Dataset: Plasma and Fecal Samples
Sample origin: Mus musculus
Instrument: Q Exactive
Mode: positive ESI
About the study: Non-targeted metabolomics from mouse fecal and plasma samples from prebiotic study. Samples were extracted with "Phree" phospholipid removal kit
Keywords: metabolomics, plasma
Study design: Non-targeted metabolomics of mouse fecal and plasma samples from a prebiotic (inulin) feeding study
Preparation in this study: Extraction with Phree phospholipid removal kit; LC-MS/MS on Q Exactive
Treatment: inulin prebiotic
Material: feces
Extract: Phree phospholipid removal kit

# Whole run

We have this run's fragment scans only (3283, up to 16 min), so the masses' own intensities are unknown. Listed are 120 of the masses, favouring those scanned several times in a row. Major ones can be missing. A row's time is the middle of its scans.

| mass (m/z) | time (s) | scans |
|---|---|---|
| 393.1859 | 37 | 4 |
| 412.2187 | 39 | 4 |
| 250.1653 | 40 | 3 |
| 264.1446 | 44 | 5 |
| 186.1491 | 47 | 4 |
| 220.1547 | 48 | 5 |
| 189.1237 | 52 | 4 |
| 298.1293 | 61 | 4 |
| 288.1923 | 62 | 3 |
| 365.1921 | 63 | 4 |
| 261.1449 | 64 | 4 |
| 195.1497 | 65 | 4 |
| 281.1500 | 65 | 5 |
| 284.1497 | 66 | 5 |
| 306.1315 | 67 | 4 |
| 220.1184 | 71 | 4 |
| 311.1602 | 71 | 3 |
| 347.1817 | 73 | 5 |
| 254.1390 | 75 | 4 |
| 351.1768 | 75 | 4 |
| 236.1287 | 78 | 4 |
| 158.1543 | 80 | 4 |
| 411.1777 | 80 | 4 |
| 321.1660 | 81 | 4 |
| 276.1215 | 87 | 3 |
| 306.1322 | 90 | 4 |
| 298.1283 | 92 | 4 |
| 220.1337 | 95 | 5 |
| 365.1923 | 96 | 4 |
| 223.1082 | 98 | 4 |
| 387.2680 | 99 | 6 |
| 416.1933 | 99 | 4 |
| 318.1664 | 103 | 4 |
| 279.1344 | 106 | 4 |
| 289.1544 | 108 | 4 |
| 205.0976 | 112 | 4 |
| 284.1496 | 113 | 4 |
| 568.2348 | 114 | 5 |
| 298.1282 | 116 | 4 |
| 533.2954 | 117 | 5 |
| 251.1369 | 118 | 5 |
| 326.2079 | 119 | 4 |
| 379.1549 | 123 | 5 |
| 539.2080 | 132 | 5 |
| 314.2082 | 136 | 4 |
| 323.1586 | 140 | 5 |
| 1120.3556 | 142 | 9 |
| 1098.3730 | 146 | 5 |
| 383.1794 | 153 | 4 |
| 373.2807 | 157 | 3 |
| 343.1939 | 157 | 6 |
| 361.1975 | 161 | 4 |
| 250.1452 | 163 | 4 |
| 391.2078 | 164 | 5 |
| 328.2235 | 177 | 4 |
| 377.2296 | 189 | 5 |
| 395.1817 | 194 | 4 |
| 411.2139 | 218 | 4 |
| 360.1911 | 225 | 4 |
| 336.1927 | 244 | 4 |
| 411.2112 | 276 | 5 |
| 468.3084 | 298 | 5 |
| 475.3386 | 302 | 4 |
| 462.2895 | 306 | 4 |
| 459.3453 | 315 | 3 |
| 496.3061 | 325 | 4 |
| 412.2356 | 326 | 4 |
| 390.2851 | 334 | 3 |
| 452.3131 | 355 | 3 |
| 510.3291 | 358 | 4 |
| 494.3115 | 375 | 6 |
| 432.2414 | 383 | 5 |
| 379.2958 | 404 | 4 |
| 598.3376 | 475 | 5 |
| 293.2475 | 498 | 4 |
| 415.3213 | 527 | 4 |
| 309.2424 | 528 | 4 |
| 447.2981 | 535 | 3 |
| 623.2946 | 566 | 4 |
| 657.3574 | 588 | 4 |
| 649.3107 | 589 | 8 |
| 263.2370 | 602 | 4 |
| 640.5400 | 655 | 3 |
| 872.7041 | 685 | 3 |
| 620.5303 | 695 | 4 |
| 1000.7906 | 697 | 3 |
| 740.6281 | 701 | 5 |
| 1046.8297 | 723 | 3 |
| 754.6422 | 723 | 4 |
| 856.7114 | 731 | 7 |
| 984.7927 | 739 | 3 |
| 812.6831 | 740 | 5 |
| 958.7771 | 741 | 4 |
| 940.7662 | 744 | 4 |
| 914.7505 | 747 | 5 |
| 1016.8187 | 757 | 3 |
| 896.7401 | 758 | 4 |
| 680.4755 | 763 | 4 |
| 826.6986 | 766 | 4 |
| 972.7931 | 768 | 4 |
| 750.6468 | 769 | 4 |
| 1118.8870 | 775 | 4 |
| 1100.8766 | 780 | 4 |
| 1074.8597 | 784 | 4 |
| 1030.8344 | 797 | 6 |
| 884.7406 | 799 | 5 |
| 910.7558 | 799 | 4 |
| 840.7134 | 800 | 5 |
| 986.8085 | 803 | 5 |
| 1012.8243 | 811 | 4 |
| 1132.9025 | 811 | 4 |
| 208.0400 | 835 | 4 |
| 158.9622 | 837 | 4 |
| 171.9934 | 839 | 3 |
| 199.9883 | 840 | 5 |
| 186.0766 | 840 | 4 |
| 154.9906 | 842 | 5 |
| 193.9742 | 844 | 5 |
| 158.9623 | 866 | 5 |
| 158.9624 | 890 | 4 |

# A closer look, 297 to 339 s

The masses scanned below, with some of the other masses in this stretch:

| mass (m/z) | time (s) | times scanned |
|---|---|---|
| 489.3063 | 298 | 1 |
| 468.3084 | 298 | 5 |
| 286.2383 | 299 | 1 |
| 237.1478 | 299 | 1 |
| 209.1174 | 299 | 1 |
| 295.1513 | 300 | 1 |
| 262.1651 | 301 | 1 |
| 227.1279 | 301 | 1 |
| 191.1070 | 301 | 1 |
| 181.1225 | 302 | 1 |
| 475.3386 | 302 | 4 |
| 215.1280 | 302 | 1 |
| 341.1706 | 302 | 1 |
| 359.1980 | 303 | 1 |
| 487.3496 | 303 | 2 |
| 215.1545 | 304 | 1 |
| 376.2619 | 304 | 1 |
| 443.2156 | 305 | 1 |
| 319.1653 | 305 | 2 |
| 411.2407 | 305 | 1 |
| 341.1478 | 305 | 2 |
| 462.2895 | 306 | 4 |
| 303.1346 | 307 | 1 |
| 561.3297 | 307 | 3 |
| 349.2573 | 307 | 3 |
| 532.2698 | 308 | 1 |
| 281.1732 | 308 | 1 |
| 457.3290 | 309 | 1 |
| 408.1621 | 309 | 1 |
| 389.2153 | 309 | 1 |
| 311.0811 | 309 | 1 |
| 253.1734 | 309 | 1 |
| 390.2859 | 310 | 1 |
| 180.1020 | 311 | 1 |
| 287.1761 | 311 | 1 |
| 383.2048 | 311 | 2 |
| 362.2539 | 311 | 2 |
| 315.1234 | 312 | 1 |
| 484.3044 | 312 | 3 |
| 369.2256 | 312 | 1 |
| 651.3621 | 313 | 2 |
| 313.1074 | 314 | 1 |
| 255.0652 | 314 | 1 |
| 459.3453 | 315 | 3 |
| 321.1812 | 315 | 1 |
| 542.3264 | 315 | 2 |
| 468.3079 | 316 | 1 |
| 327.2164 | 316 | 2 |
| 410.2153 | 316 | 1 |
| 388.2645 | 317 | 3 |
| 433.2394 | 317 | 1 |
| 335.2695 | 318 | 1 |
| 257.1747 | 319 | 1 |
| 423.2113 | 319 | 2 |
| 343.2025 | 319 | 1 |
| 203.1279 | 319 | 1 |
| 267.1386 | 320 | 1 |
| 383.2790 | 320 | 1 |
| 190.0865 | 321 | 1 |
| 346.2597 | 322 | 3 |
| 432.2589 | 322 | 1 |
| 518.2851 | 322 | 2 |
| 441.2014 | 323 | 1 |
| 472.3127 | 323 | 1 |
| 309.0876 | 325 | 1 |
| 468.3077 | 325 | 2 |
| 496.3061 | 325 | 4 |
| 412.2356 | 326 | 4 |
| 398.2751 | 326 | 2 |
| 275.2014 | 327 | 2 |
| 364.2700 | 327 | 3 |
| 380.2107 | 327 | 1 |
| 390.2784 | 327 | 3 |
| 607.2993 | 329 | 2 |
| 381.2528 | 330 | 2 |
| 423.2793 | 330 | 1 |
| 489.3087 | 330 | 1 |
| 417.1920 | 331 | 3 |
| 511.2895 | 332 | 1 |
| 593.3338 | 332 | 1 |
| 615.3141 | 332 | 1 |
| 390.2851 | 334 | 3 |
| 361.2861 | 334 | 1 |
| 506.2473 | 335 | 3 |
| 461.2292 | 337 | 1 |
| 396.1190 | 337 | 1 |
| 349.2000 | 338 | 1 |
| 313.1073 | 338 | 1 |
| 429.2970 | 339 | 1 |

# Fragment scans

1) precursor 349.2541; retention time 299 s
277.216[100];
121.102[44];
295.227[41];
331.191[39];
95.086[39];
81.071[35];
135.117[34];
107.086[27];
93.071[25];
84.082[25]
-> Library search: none. Formula: undetermined. Low-mass fragments fit 135.117 C10H15+, 121.102 C9H13+, 107.086 C8H11+, 95.086 C7H11+, 93.071 C7H9+, 84.082 C5H10N+, 81.071 C6H9+. Commonly read as 84.082 (lysine or pipecolate immonium), though other structures fit.

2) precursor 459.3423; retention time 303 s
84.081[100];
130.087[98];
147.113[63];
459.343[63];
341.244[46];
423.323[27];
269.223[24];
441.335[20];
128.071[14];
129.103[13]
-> C24H47N2O6+; most likely C24H46N2O6 as [M+H]+. No structure assigned. Estimated probability 0.74.
Peak formulas, by exact mass:
- 84.081 = C5H10N+
- 128.071 = C6H10NO2+
- 129.103 = C6H13N2O+
- 130.087 = C6H12NO2+
- 147.113 = C6H15N2O2+
- 269.223 = C15H29N2O2+
- 341.244 = C18H33N2O4+
- 423.323 = C24H43N2O4+ (loss of 2 H2O)
- 441.335 = C24H45N2O5+ (loss of H2O)
- 459.343 = C24H47N2O6+ (precursor)

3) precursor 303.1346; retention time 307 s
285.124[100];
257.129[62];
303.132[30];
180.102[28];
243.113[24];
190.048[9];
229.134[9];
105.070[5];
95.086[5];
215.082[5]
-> C16H19N2O4+; most likely C16H18N2O4 as [M+H]+. No structure assigned. Estimated probability 0.85.
Peak formulas, by exact mass:
- 95.086 = C7H11+
- 105.070 = C8H9+
- 180.102 = C10H14NO2+
- 215.082 = C12H11N2O2+ (loss of C4H8O2)
- 229.134 = C14H17N2O+ (loss of C2H2O3)
- 243.113 = C14H15N2O2+ (loss of C2H4O2)
- 257.129 = C15H17N2O2+ (loss of CH2O2)
- 285.124 = C16H17N2O3+ (loss of H2O)
- 303.132 = C16H19N2O4+ (precursor)

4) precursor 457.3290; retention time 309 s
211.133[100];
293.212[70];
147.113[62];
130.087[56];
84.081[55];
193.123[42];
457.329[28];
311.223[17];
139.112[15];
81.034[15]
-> Composition C24H45N2O6+; not identified further. Estimated probability 0.95.
Peak formulas, by exact mass:
- 81.034 = C5H5O+
- 84.081 = C5H10N+
- 130.087 = C6H12NO2+
- 139.112 = C9H15O+
- 147.113 = C6H15N2O2+
- 193.123 = C12H17O2+
- 211.133 = C12H19O3+
- 293.212 = C18H29O3+
- 311.223 = C18H31O4+
- 457.329 = C24H45N2O6+ (precursor)

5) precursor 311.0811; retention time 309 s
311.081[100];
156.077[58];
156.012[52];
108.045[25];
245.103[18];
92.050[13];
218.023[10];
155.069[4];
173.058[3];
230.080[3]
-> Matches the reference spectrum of Sulfadimethoxine. Formula C12H14N4O4S, ion [M+H]+, structure COc1cc(NS(=O)(=O)c2ccc(N)cc2)nc(OC)n1.
Peak formulas, by exact mass:
- 92.050 = C6H6N+ (piece *c1ccc(N)cc1)
- 108.045 = C6H6NO+
- 156.012 = C6H6NO2S+ (piece *S(=O)(=O)c1ccc(N)cc1)
- 156.077 = C6H10N3O2+ (piece *Nc1cc(OC)nc(OC)n1)
- 218.023 = C6H8N3O4S+ (piece *S(=O)(=O)Nc1cc(OC)nc(OC)n1)
- 245.103 = C12H13N4O2+ (loss of H2O2S)
- 311.081 = C12H15N4O4S+ (precursor)

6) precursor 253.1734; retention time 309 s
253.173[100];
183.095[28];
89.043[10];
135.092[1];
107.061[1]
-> Composition C14H25N2S+; not identified further. Estimated probability 0.99.
Candidates for C14H24N2S [M+H]+, with the chance of each:
- CCC(CC)N(CCCSC)c1ccccn1 (in silico): 0.13
- something else: 0.87
Peak formulas, by exact mass:
- 89.043 = C4H9S+
- 183.095 = C9H15N2S+ (loss of C5H10)
- 253.173 = C14H25N2S+ (precursor)

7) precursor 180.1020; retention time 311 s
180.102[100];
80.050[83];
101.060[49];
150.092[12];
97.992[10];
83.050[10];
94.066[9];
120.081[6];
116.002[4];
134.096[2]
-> Composition C10H14NO2+; not identified further. Estimated probability 1.00.
Candidates for C10H14NO2 [M]+, with the chance of each:
- carboxybutylpyridinium, O=C(O)CCCC[n+]1ccccc1: 0.29
- something else: 0.71
Peak formulas, by exact mass:
- 80.050 = C5H6N+
- 83.050 = C5H7O+ (loss of C5H7NO)
- 94.066 = C6H8N+ (loss of C4H6O2)
- 101.060 = C5H9O2+ (loss of C5H5N)
- 120.081 = C8H10N+ (loss of C2H4O2)
- 150.092 = C9H12NO+ (loss of CH2O)
- 180.102 = C10H14NO2+ (precursor)

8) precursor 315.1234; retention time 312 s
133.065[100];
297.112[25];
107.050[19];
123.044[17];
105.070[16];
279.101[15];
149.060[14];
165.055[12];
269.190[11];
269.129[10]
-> C18H19O5+; most likely C18H18O5 as [M+H]+. No structure assigned. Estimated probability 0.84.
Candidates for C18H18O5 [M+H]+, with the chance of each:
- 5-Hydroxyenterolactone, O=C1OCC(Cc2cccc(O)c2)C1Cc1cc(O)cc(O)c1: 0.18
- 6-Hydroxyenterolactone, O=C1OCC(Cc2cccc(O)c2)C1Cc1cc(O)ccc1O: 0.06
- 4'-Hydroxyenterolactone, O=C1OCC(Cc2ccc(O)c(O)c2)C1Cc1cccc(O)c1: 0.06
- 2-Hydroxyenterolactone, O=C1OCC(Cc2cccc(O)c2)C1Cc1cccc(O)c1O: 0.04
- 4-Hydroxyenterolactone, O=C1OCC(Cc2cccc(O)c2)C1Cc1ccc(O)c(O)c1: 0.03
- something else: 0.63
Peak formulas, by exact mass:
- 105.070 = C8H9+
- 107.050 = C7H7O+
- 123.044 = C7H7O2+
- 133.065 = C9H9O+
- 149.060 = C9H9O2+
- 165.055 = C9H9O3+
- 279.101 = C18H15O3+ (loss of 2 H2O)
- 297.112 = C18H17O4+ (loss of H2O)

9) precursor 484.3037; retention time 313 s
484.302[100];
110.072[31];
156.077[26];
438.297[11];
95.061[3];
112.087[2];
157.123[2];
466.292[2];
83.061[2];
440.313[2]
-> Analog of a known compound (CCCCCCCCCCCC(=O)NC(Cc1c[nH]cn1)C(=O)O); mass difference +146.0579, +C6H10O4. Formula C24H41N3O7, [M+H]+. The link is tentative.
Peak formulas, by exact mass:
- 83.061 = C4H7N2+
- 95.061 = C5H7N2+
- 110.072 = C5H8N3+
- 112.087 = C5H10N3+
- 156.077 = C6H10N3O2+
- 438.297 = C23H40N3O5+ (loss of CH2O2)
- 466.292 = C24H40N3O6+ (loss of H2O)
- 484.302 = C24H42N3O7+ (precursor)

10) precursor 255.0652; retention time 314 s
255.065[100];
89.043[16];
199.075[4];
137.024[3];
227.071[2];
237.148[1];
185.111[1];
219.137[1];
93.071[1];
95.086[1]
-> Ion formula probably C15H11O4+.

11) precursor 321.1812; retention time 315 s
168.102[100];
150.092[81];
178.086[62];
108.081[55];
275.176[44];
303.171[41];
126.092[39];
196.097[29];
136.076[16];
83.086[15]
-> C17H25N2O4+; most likely C17H24N2O4 as [M+H]+. No structure assigned. Estimated probability 0.91.
Peak formulas, by exact mass:
- 83.086 = C6H11+
- 108.081 = C7H10N+
- 126.092 = C7H12NO+
- 136.076 = C8H10NO+
- 150.092 = C9H12NO+
- 168.102 = C9H14NO2+
- 178.086 = C10H12NO2+
- 196.097 = C10H14NO3+
- 275.176 = C16H23N2O2+ (loss of CH2O2)
- 303.171 = C17H23N2O3+ (loss of H2O)

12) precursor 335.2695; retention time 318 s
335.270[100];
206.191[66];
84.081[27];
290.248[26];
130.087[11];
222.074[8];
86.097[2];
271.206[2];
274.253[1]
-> Composition C20H35N2O2+; not identified further. Estimated probability 0.99.
Peak formulas, by exact mass:
- 84.081 = C5H10N+
- 130.087 = C6H12NO2+
- 206.191 = C14H24N+
- 290.248 = C19H32NO+ (loss of CH3NO)
- 335.270 = C20H35N2O2+ (precursor)

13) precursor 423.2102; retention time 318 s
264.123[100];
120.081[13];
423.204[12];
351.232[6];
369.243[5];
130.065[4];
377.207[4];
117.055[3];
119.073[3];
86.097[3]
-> C21H31N2O7+; most likely C21H30N2O7 as [M+H]+. No structure assigned. Estimated probability 0.94.
Candidates for C21H30N2O7 [M+H]+, with the chance of each:
- CC(C)CC(NC(=O)C(Cc1ccccc1)NC(CCCC(=O)O)C(=O)O)C(=O)O (in silico): 0.10
- CCC(C)C(NC(=O)C(Cc1ccccc1)NC(CCCC(=O)O)C(=O)O)C(=O)O (in silico): 0.04
- something else: 0.86
Peak formulas, by exact mass:
- 120.081 = C8H10N+
- 130.065 = C9H8N+
- 264.123 = C14H18NO4+
- 377.207 = C20H29N2O5+ (loss of CH2O2)

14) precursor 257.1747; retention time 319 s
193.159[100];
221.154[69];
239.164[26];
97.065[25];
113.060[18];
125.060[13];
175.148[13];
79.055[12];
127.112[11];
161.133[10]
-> Composition C14H25O4+; not identified further. Estimated probability 1.00.
Peak formulas, by exact mass:
- 79.055 = C6H7+
- 97.065 = C6H9O+
- 113.060 = C6H9O2+
- 125.060 = C7H9O2+
- 127.112 = C8H15O+
- 161.133 = C12H17+
- 175.148 = C13H19+
- 193.159 = C13H21O+ (loss of CH2O2 + H2O)
- 221.154 = C14H21O2+ (loss of 2 H2O)
- 239.164 = C14H23O3+ (loss of H2O)

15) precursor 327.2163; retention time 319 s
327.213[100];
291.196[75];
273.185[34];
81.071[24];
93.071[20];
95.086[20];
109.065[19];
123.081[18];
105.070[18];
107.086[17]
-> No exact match. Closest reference: FA 18:2;O3 ([M+H-2H2O]+ 293.2111), shifted by +34.0055 (+H2O2). That gives C18H31O5+. The scaffold is a hypothesis.
Peak formulas, by exact mass:
- 81.071 = C6H9+
- 93.071 = C7H9+
- 95.086 = C7H11+
- 105.070 = C8H9+
- 107.086 = C8H11+
- 109.065 = C7H9O+
- 123.081 = C8H11O+
- 273.185 = C18H25O2+ (loss of 3 H2O)
- 291.196 = C18H27O3+ (loss of 2 H2O)

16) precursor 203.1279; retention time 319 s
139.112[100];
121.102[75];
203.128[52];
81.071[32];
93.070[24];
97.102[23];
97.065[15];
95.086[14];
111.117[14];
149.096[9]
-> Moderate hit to Sebacic acid, C(CCCCC(=O)O)CCCC(=O)O; C10H18O4 as [M+H]+. The formula is firmer than the structure.
Peak formulas, by exact mass:
- 81.071 = C6H9+
- 93.070 = C7H9+
- 95.086 = C7H11+
- 97.065 = C6H9O+
- 97.102 = C7H13+
- 111.117 = C8H15+ (loss of C2H4O4)
- 121.102 = C9H13+
- 139.112 = C9H15O+ (loss of CH2O2 + H2O)
- 149.096 = C10H13O+ (loss of 3 H2O)
- 203.128 = C10H19O4+ (precursor)

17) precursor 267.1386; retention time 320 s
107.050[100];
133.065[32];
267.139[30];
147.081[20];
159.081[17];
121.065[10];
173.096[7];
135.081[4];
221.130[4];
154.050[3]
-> Composition C18H19O2+; not identified further. Estimated probability 1.00.
Peak formulas, by exact mass:
- 107.050 = C7H7O+
- 121.065 = C8H9O+
- 133.065 = C9H9O+
- 135.081 = C9H11O+
- 147.081 = C10H11O+
- 159.081 = C11H11O+
- 173.096 = C12H13O+ (loss of C6H6O)
- 267.139 = C18H19O2+ (precursor)

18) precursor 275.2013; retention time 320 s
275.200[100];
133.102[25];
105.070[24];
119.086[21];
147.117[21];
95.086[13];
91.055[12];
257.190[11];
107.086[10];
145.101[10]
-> Composition C18H27O2+; not identified further. Estimated probability 1.00.
Peak formulas, by exact mass:
- 91.055 = C7H7+
- 95.086 = C7H11+
- 105.070 = C8H9+
- 107.086 = C8H11+
- 119.086 = C9H11+
- 133.102 = C10H13+
- 145.101 = C11H13+
- 147.117 = C11H15+
- 257.190 = C18H25O+ (loss of H2O)
- 275.200 = C18H27O2+ (precursor)

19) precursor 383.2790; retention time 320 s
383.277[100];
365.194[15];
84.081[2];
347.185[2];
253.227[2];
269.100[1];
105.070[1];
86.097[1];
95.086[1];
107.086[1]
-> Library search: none. Formula: undetermined. Low-mass fragments fit 107.086 C8H11+, 105.070 C8H9+, 95.086 C7H11+, 86.097 C5H12N+, 84.081 C5H10N+. Commonly read as 84.081 (lysine or pipecolate immonium), though other structures fit.

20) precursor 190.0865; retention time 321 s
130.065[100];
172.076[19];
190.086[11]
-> C11H12NO2+; most likely C11H11NO2 as [M+H]+. No structure assigned. Estimated probability 0.99.
Candidates for C11H11NO2 [M+H]+, with the chance of each:
- Indole-3-propionic acid, O=C(O)CCc1c[nH]c2ccccc12: 0.28
- something else: 0.72
Peak formulas, by exact mass:
- 130.065 = C9H8N+ (loss of C2H4O2)
- 172.076 = C11H10NO+ (loss of H2O)
- 190.086 = C11H12NO2+ (precursor)

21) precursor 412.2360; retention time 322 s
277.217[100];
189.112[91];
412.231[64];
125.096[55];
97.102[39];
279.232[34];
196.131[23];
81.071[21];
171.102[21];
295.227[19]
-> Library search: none. Formula: undetermined. Low-mass fragments fit 171.102 C9H15O3+, 125.096 C8H13O+, 97.102 C7H13+, 81.071 C6H9+.

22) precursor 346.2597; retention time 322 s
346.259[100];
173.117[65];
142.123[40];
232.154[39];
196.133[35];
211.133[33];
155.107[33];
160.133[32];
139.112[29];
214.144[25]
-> C18H36NO5+; most likely C18H35NO5 as [M+H]+. No structure assigned. Estimated probability 0.89.
Peak formulas, by exact mass:
- 139.112 = C9H15O+
- 142.123 = C8H16NO+
- 155.107 = C9H15O2+
- 160.133 = C8H18NO2+
- 173.117 = C9H17O3+
- 214.144 = C11H20NO3+
- 232.154 = C11H22NO4+
- 346.259 = C18H36NO5+ (precursor)

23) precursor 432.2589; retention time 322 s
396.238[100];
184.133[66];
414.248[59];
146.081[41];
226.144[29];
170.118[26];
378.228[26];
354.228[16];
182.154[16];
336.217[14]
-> Level 4: C21H37NO8 | [M+H]+.
Peak formulas, by exact mass:
- 146.081 = C6H12NO3+
- 170.118 = C9H16NO2+
- 182.154 = C11H20NO+
- 184.133 = C10H18NO2+
- 226.144 = C12H20NO3+
- 336.217 = C19H30NO4+
- 354.228 = C19H32NO5+ (loss of C2H6O3)
- 378.228 = C21H32NO5+ (loss of 3 H2O)
- 396.238 = C21H34NO6+ (loss of 2 H2O)
- 414.248 = C21H36NO7+ (loss of H2O)

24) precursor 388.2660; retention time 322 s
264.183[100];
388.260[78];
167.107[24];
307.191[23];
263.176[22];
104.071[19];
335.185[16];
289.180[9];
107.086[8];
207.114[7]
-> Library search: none. Formula: undetermined. Low-mass fragments fit 107.086 C8H11+, 104.071 C4H10NO2+.

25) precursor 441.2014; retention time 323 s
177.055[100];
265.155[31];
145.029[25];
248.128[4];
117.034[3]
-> Level 2: Diferuloyl putrescine | C24H28N2O6 | [M+H]+ | COc1cc(C=CC(=O)NCCCCNC(=O)C=Cc2ccc(O)c(OC)c2)ccc1O.
Peak formulas, by exact mass:
- 117.034 = C8H5O+
- 145.029 = C9H5O2+
- 177.055 = C10H9O3+ feruloyl acylium
- 248.128 = C14H18NO3+ (piece *CCCCNC(=O)C=Cc1ccc(O)c(OC)c1)
- 265.155 = C14H21N2O3+ (piece *NCCCCNC(=O)C=Cc1ccc(O)c(OC)c1)

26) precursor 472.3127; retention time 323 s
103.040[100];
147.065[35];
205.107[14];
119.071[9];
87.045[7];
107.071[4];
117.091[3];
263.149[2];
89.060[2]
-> C21H46NO10+; most likely C21H42O10 as [M+NH4]+. No structure assigned. Estimated probability 0.98.
Peak formulas, by exact mass:
- 87.045 = C4H7O2+
- 103.040 = C4H7O3+
- 107.071 = C4H11O3+
- 119.071 = C5H11O3+
- 147.065 = C6H11O4+
- 205.107 = C9H17O5+

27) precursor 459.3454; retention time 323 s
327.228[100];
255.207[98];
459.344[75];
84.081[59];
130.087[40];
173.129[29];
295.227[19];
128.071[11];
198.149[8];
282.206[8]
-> Ion formula probably C24H47N2O6+. This scan alone may not settle the call. Estimated probability 0.59.
Peak formulas, by exact mass:
- 84.081 = C5H10N+
- 128.071 = C6H10NO2+
- 130.087 = C6H12NO2+
- 173.129 = C8H17N2O2+
- 198.149 = C11H20NO2+
- 255.207 = C14H27N2O2+
- 282.206 = C16H28NO3+
- 295.227 = C18H31O3+
- 327.228 = C17H31N2O4+
- 459.344 = C24H47N2O6+ (precursor)

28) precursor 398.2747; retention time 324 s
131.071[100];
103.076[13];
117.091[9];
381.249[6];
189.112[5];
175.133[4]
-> C18H40NO8+; most likely C18H36O8 as [M+NH4]+. No structure assigned. Estimated probability 0.97.
Candidates for C18H36O8 [M+NH4]+, with the chance of each:
- CC(O)COC(C)COC(C)COC(C)COC(C)COC(C)C(=O)O (in silico): 0.14
- CC(O)COC(C)COC(C)COC(C)C(=O)OC(C)COC(C)CO: 0.05
- something else: 0.81
Peak formulas, by exact mass:
- 103.076 = C5H11O2+
- 117.091 = C6H13O2+
- 131.071 = C6H11O3+
- 189.112 = C9H17O4+
- 381.249 = C18H37O8+ (loss of NH3)

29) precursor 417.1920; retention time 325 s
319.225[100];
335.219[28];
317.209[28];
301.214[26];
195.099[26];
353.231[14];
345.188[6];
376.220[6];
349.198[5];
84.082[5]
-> C18H34NaO7S+; most likely C18H34O7S as [M+Na]+. No structure assigned. Estimated probability 0.77.
Candidates for C18H34O7S [M+Na]+, with the chance of each:
- 8-(3-octyloxiran-2-yl)-8-sulfooctaneperoxoic acid, CCCCCCCCC1OC1C(CCCCCCC(=O)OO)S(=O)(=O)O: 0.05
- 8-[3-(1-sulfooctyl)oxiran-2-yl]octaneperoxoic acid, CCCCCCCC(C1OC1CCCCCCCC(=O)OO)S(=O)(=O)O: 0.04
- 10-hydroxy-11-(3-pentyloxiran-2-yl)-9-sulfoundecanoic acid, CCCCCC1OC1CC(O)C(CCCCCCCC(=O)O)S(=O)(=O)O: 0.03
- CCCCCC(O)C=CC(O)C(CCCCCCCC(=O)O)S(=O)(=O)O (in silico): 0.03
- something else: 0.85
Peak formulas, by exact mass:
- 195.099 = C9H16NaO3+
- 319.225 = C18H32NaO3+ (loss of H2O4S)
- 335.219 = C18H32NaO4+ (loss of H2O3S)
- 345.188 = C15H30NaO7+ (loss of C3H4S)
- 353.231 = C18H34NaO5+ (loss of O2S)

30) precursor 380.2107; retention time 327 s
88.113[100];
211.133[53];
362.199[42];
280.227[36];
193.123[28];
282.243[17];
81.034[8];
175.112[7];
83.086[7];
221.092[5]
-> Ion formula probably C17H34NO6S+. Estimated probability 0.55.
Peak formulas, by exact mass:
- 81.034 = C5H5O+
- 83.086 = C6H11+
- 88.113 = C5H14N+
- 175.112 = C12H15O+
- 193.123 = C12H17O2+
- 211.133 = C12H19O3+
- 280.227 = C17H30NO2+
- 282.243 = C17H32NO2+ (loss of H2O4S)
- 362.199 = C17H32NO5S+ (loss of H2O)

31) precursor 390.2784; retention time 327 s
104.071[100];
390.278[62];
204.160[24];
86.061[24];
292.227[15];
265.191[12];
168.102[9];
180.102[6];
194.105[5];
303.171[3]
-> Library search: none. Formula: undetermined. Low-mass fragments fit 104.071 C4H10NO2+, 86.061 C4H8NO+.

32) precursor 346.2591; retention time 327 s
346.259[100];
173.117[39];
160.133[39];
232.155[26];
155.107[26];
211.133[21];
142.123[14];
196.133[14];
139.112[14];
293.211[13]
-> C18H36NO5+; most likely C18H35NO5 as [M+H]+. No structure assigned. Estimated probability 0.89.
Peak formulas, by exact mass:
- 139.112 = C9H15O+
- 142.123 = C8H16NO+
- 155.107 = C9H15O2+
- 160.133 = C8H18NO2+
- 173.117 = C9H17O3+
- 232.155 = C11H22NO4+
- 293.211 = C18H29O3+ (loss of 2 H2O + NH3)
- 346.259 = C18H36NO5+ (precursor)

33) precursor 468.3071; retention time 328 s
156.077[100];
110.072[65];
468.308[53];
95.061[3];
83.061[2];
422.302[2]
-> Composition C24H42N3O6+; not identified further. Estimated probability 1.00.
Peak formulas, by exact mass:
- 110.072 = C5H8N3+
- 156.077 = C6H10N3O2+
- 468.308 = C24H42N3O6+ (precursor)

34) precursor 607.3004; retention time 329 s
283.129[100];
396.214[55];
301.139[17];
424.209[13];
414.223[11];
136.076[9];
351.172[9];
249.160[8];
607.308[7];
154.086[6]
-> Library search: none. Formula candidates: C27H48N2O11P+, score 0.12. Low-mass fragments fit 136.076 C8H10NO+.

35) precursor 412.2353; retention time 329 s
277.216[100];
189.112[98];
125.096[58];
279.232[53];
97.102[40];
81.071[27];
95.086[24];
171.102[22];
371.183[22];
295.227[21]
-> Comes out with scan 29, and together they fit one molecule, C18H34O7S, as [M+Na]+ there and [M+NH4]+ here. That would make the ion C18H38NO7S+.
Peak formulas, by exact mass:
- 81.071 = C6H9+
- 95.086 = C7H11+
- 97.102 = C7H13+
- 125.096 = C8H13O+
- 171.102 = C9H15O3+
- 189.112 = C9H17O4+

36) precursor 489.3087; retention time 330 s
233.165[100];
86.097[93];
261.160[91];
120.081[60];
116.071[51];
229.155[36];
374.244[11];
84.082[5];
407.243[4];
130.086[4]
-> C26H41N4O5+; most likely C26H40N4O5 as [M+H]+. No structure assigned. Estimated probability 0.98.
Candidates for C26H40N4O5 [M+H]+, with the chance of each:
- CCC(C)C(N)C(=O)NC(Cc1ccccc1)C(=O)NC(C(=O)N1CCCC1C(=O)O)C(C)CC (in silico): 0.09
- CCC(C)C(N)C(=O)NC(Cc1ccccc1)C(=O)NC(CC(C)C)C(=O)N1CCCC1C(=O)O (in silico): 0.03
- CCC(C)C(NC(=O)C(Cc1ccccc1)NC(=O)C(N)CC(C)C)C(=O)N1CCCC1C(=O)O (in silico): 0.03
- something else: 0.85
Peak formulas, by exact mass:
- 84.082 = C5H10N+
- 86.097 = C5H12N+
- 116.071 = C5H10NO2+
- 120.081 = C8H10N+
- 229.155 = C11H21N2O3+
- 233.165 = C14H21N2O+
- 261.160 = C15H21N2O2+
- 374.244 = C21H32N3O3+

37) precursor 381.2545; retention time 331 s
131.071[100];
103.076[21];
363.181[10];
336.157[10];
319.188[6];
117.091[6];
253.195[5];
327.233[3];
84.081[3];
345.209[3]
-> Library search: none. Formula: undetermined. Low-mass fragments fit 131.071 C6H11O3+, 117.091 C6H13O2+, 103.076 C5H11O2+.

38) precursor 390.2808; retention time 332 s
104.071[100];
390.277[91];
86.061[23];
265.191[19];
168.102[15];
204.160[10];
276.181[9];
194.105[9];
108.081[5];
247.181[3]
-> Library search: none. Formula: undetermined. Low-mass fragments fit 104.071 C4H10NO2+, 86.061 C4H8NO+.

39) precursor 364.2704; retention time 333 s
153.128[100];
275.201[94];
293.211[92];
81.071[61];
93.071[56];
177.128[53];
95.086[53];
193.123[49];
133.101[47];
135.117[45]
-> A weak lead: FA 18:1;O4, C18H34O6, [M+NH4]+. Estimated probability 0.58.
Peak formulas, by exact mass:
- 81.071 = C6H9+
- 93.071 = C7H9+
- 95.086 = C7H11+
- 133.101 = C10H13+
- 135.117 = C10H15+
- 153.128 = C10H17O+
- 177.128 = C12H17O+
- 193.123 = C12H17O2+
- 275.201 = C18H27O2+
- 293.211 = C18H29O3+

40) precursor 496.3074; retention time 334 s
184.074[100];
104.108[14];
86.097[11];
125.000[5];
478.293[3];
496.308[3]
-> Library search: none. Formula: undetermined. Low-mass fragments fit 104.108 C5H14NO+, 86.097 C5H12N+.

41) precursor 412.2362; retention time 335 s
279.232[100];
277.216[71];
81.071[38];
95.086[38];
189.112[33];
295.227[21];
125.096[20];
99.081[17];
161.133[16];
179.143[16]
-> Elutes with scan 29, and the two masses fit one molecule, C18H34O7S, as [M+Na]+ there and [M+NH4]+ here. So this ion is probably C18H38NO7S+.
Peak formulas, by exact mass:
- 81.071 = C6H9+
- 95.086 = C7H11+
- 99.081 = C6H11O+
- 125.096 = C8H13O+
- 161.133 = C12H17+
- 179.143 = C12H19O+
- 189.112 = C9H17O4+

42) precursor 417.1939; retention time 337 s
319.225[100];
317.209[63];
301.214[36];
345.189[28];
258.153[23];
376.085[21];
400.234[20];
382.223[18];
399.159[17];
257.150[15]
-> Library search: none. Formula: undetermined.

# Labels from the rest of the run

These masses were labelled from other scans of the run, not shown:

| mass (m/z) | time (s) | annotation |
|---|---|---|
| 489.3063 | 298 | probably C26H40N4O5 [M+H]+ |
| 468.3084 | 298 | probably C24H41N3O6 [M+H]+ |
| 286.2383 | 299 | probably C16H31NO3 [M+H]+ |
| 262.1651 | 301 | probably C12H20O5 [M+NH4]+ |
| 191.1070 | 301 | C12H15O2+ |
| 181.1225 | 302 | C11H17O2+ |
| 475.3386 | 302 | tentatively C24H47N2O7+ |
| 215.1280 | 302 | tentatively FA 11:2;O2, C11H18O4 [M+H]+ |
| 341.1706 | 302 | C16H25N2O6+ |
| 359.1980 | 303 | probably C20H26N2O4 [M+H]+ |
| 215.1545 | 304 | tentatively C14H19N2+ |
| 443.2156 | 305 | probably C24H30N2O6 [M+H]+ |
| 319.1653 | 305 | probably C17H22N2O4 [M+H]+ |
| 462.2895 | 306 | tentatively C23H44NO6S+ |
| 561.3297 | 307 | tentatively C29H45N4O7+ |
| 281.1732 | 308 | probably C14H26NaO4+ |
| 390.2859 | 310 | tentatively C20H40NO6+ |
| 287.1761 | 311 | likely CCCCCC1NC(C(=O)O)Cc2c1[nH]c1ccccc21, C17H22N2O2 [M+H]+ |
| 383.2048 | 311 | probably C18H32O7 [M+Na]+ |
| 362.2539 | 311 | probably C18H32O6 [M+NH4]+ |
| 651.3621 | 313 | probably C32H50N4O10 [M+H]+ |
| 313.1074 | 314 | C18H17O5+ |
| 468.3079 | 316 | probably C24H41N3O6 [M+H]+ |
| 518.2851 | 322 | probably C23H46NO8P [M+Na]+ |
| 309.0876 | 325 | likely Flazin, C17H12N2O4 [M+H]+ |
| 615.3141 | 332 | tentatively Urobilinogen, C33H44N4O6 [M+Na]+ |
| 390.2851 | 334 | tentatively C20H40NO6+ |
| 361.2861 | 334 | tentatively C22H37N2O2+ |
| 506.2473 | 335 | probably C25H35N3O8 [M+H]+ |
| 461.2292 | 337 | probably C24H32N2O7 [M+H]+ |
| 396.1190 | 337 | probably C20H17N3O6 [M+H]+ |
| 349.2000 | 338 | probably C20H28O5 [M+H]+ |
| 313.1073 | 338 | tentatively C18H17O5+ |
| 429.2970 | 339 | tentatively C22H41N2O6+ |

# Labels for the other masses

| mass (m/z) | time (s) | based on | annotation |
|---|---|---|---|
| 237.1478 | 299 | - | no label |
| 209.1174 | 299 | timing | probably [M+H-2H2O]+ of the molecule that gives 262.1651 (C12H20O5) |
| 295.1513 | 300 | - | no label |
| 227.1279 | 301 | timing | probably [M+H-H2O]+ of the molecule that gives 262.1651 (C12H20O5) |
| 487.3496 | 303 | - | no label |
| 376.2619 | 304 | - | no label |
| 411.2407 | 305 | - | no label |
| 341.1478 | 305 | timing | probably [M+Na]+ of the molecule that gives 319.1653 (C17H22N2O4) |
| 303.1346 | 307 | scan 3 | probably C16H18N2O4 [M+H]+ |
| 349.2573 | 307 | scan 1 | no label |
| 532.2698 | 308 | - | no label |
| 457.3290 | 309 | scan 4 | C24H45N2O6+ |
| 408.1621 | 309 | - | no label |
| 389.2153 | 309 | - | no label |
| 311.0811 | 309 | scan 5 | putatively Sulfadimethoxine, C12H14N4O4S [M+H]+, often an added standard |
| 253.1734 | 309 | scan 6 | C14H25N2S+ |
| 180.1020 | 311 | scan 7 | C10H14NO2+ |
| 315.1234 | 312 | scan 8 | probably C18H18O5 [M+H]+ |
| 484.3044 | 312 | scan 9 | probably C24H41N3O7 [M+H]+ |
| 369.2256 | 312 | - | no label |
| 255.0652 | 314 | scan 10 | tentatively C15H11O4+ |
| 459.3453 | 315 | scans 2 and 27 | probably C24H46N2O6 [M+H]+ |
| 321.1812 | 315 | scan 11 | probably C17H24N2O4 [M+H]+ |
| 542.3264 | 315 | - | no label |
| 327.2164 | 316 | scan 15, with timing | probably [M+H-H2O]+ of the molecule that gives 362.2539 (C18H32O6) |
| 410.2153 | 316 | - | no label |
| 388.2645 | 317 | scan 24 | no label |
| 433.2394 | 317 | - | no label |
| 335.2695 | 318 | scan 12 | C20H35N2O2+ |
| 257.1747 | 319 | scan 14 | C14H25O4+ |
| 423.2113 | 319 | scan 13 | probably C21H30N2O7 [M+H]+ |
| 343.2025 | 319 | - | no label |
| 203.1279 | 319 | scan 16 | tentatively Sebacic acid or an isomer, C10H18O4 [M+H]+ |
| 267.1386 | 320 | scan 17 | C18H19O2+ |
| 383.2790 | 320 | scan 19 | no label |
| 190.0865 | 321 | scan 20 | probably C11H11NO2 [M+H]+ |
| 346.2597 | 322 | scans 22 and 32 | probably C18H35NO5 [M+H]+ |
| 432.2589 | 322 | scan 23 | probably C21H37NO8 [M+H]+ |
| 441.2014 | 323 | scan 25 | putatively Diferuloyl putrescine, C24H28N2O6 [M+H]+ |
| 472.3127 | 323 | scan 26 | probably C21H42O10 [M+NH4]+ |
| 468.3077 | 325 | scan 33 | C24H42N3O6+ |
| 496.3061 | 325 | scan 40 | no label |
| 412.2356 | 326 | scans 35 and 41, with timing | probably [M+NH4]+ of the molecule that gives 417.1920 (C18H34O7S) |
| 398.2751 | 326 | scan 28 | probably C18H36O8 [M+NH4]+ |
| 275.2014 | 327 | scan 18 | C18H27O2+ |
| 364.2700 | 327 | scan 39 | tentatively FA 18:1;O4, C18H34O6 [M+NH4]+ |
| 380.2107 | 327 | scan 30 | tentatively C17H34NO6S+ |
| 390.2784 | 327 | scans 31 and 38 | no label |
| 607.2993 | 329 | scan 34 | no label |
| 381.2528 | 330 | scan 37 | no label |
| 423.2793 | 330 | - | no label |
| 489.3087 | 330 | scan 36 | probably C26H40N4O5 [M+H]+ |
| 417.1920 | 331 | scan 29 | probably C18H34O7S [M+Na]+ |
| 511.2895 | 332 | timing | probably [M+Na]+ of the molecule that gives 489.3087 (C26H40N4O5) |
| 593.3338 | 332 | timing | probably [M+H]+ of the molecule that gives 615.3141 (tentatively Urobilinogen) |

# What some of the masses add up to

- At 301 s, 3 masses probably come from one molecule, C12H20O5: 262.1651 [M+NH4]+, 227.1279 [M+H-H2O]+ and 209.1174 [M+H-2H2O]+.
- At 305 s, 2 masses probably come from one molecule, C17H22N2O4: 319.1653 [M+H]+ and 341.1478 [M+Na]+.
- At 311 s, 2 masses probably come from one molecule, C18H32O6: 362.2539 [M+NH4]+ and 327.2164 [M+H-H2O]+.
- At 330 s, 2 masses probably come from one molecule, C26H40N4O5: 489.3087 [M+H]+ and 511.2895 [M+Na]+.
- At 331 s, 2 masses probably come from one molecule, C18H34O7S: 417.1920 [M+Na]+ and 412.2356 [M+NH4]+.
- At 332 s, 2 masses probably come from one molecule, tentatively Urobilinogen (C33H44N4O6): 615.3141 [M+Na]+ and 593.3338 [M+H]+.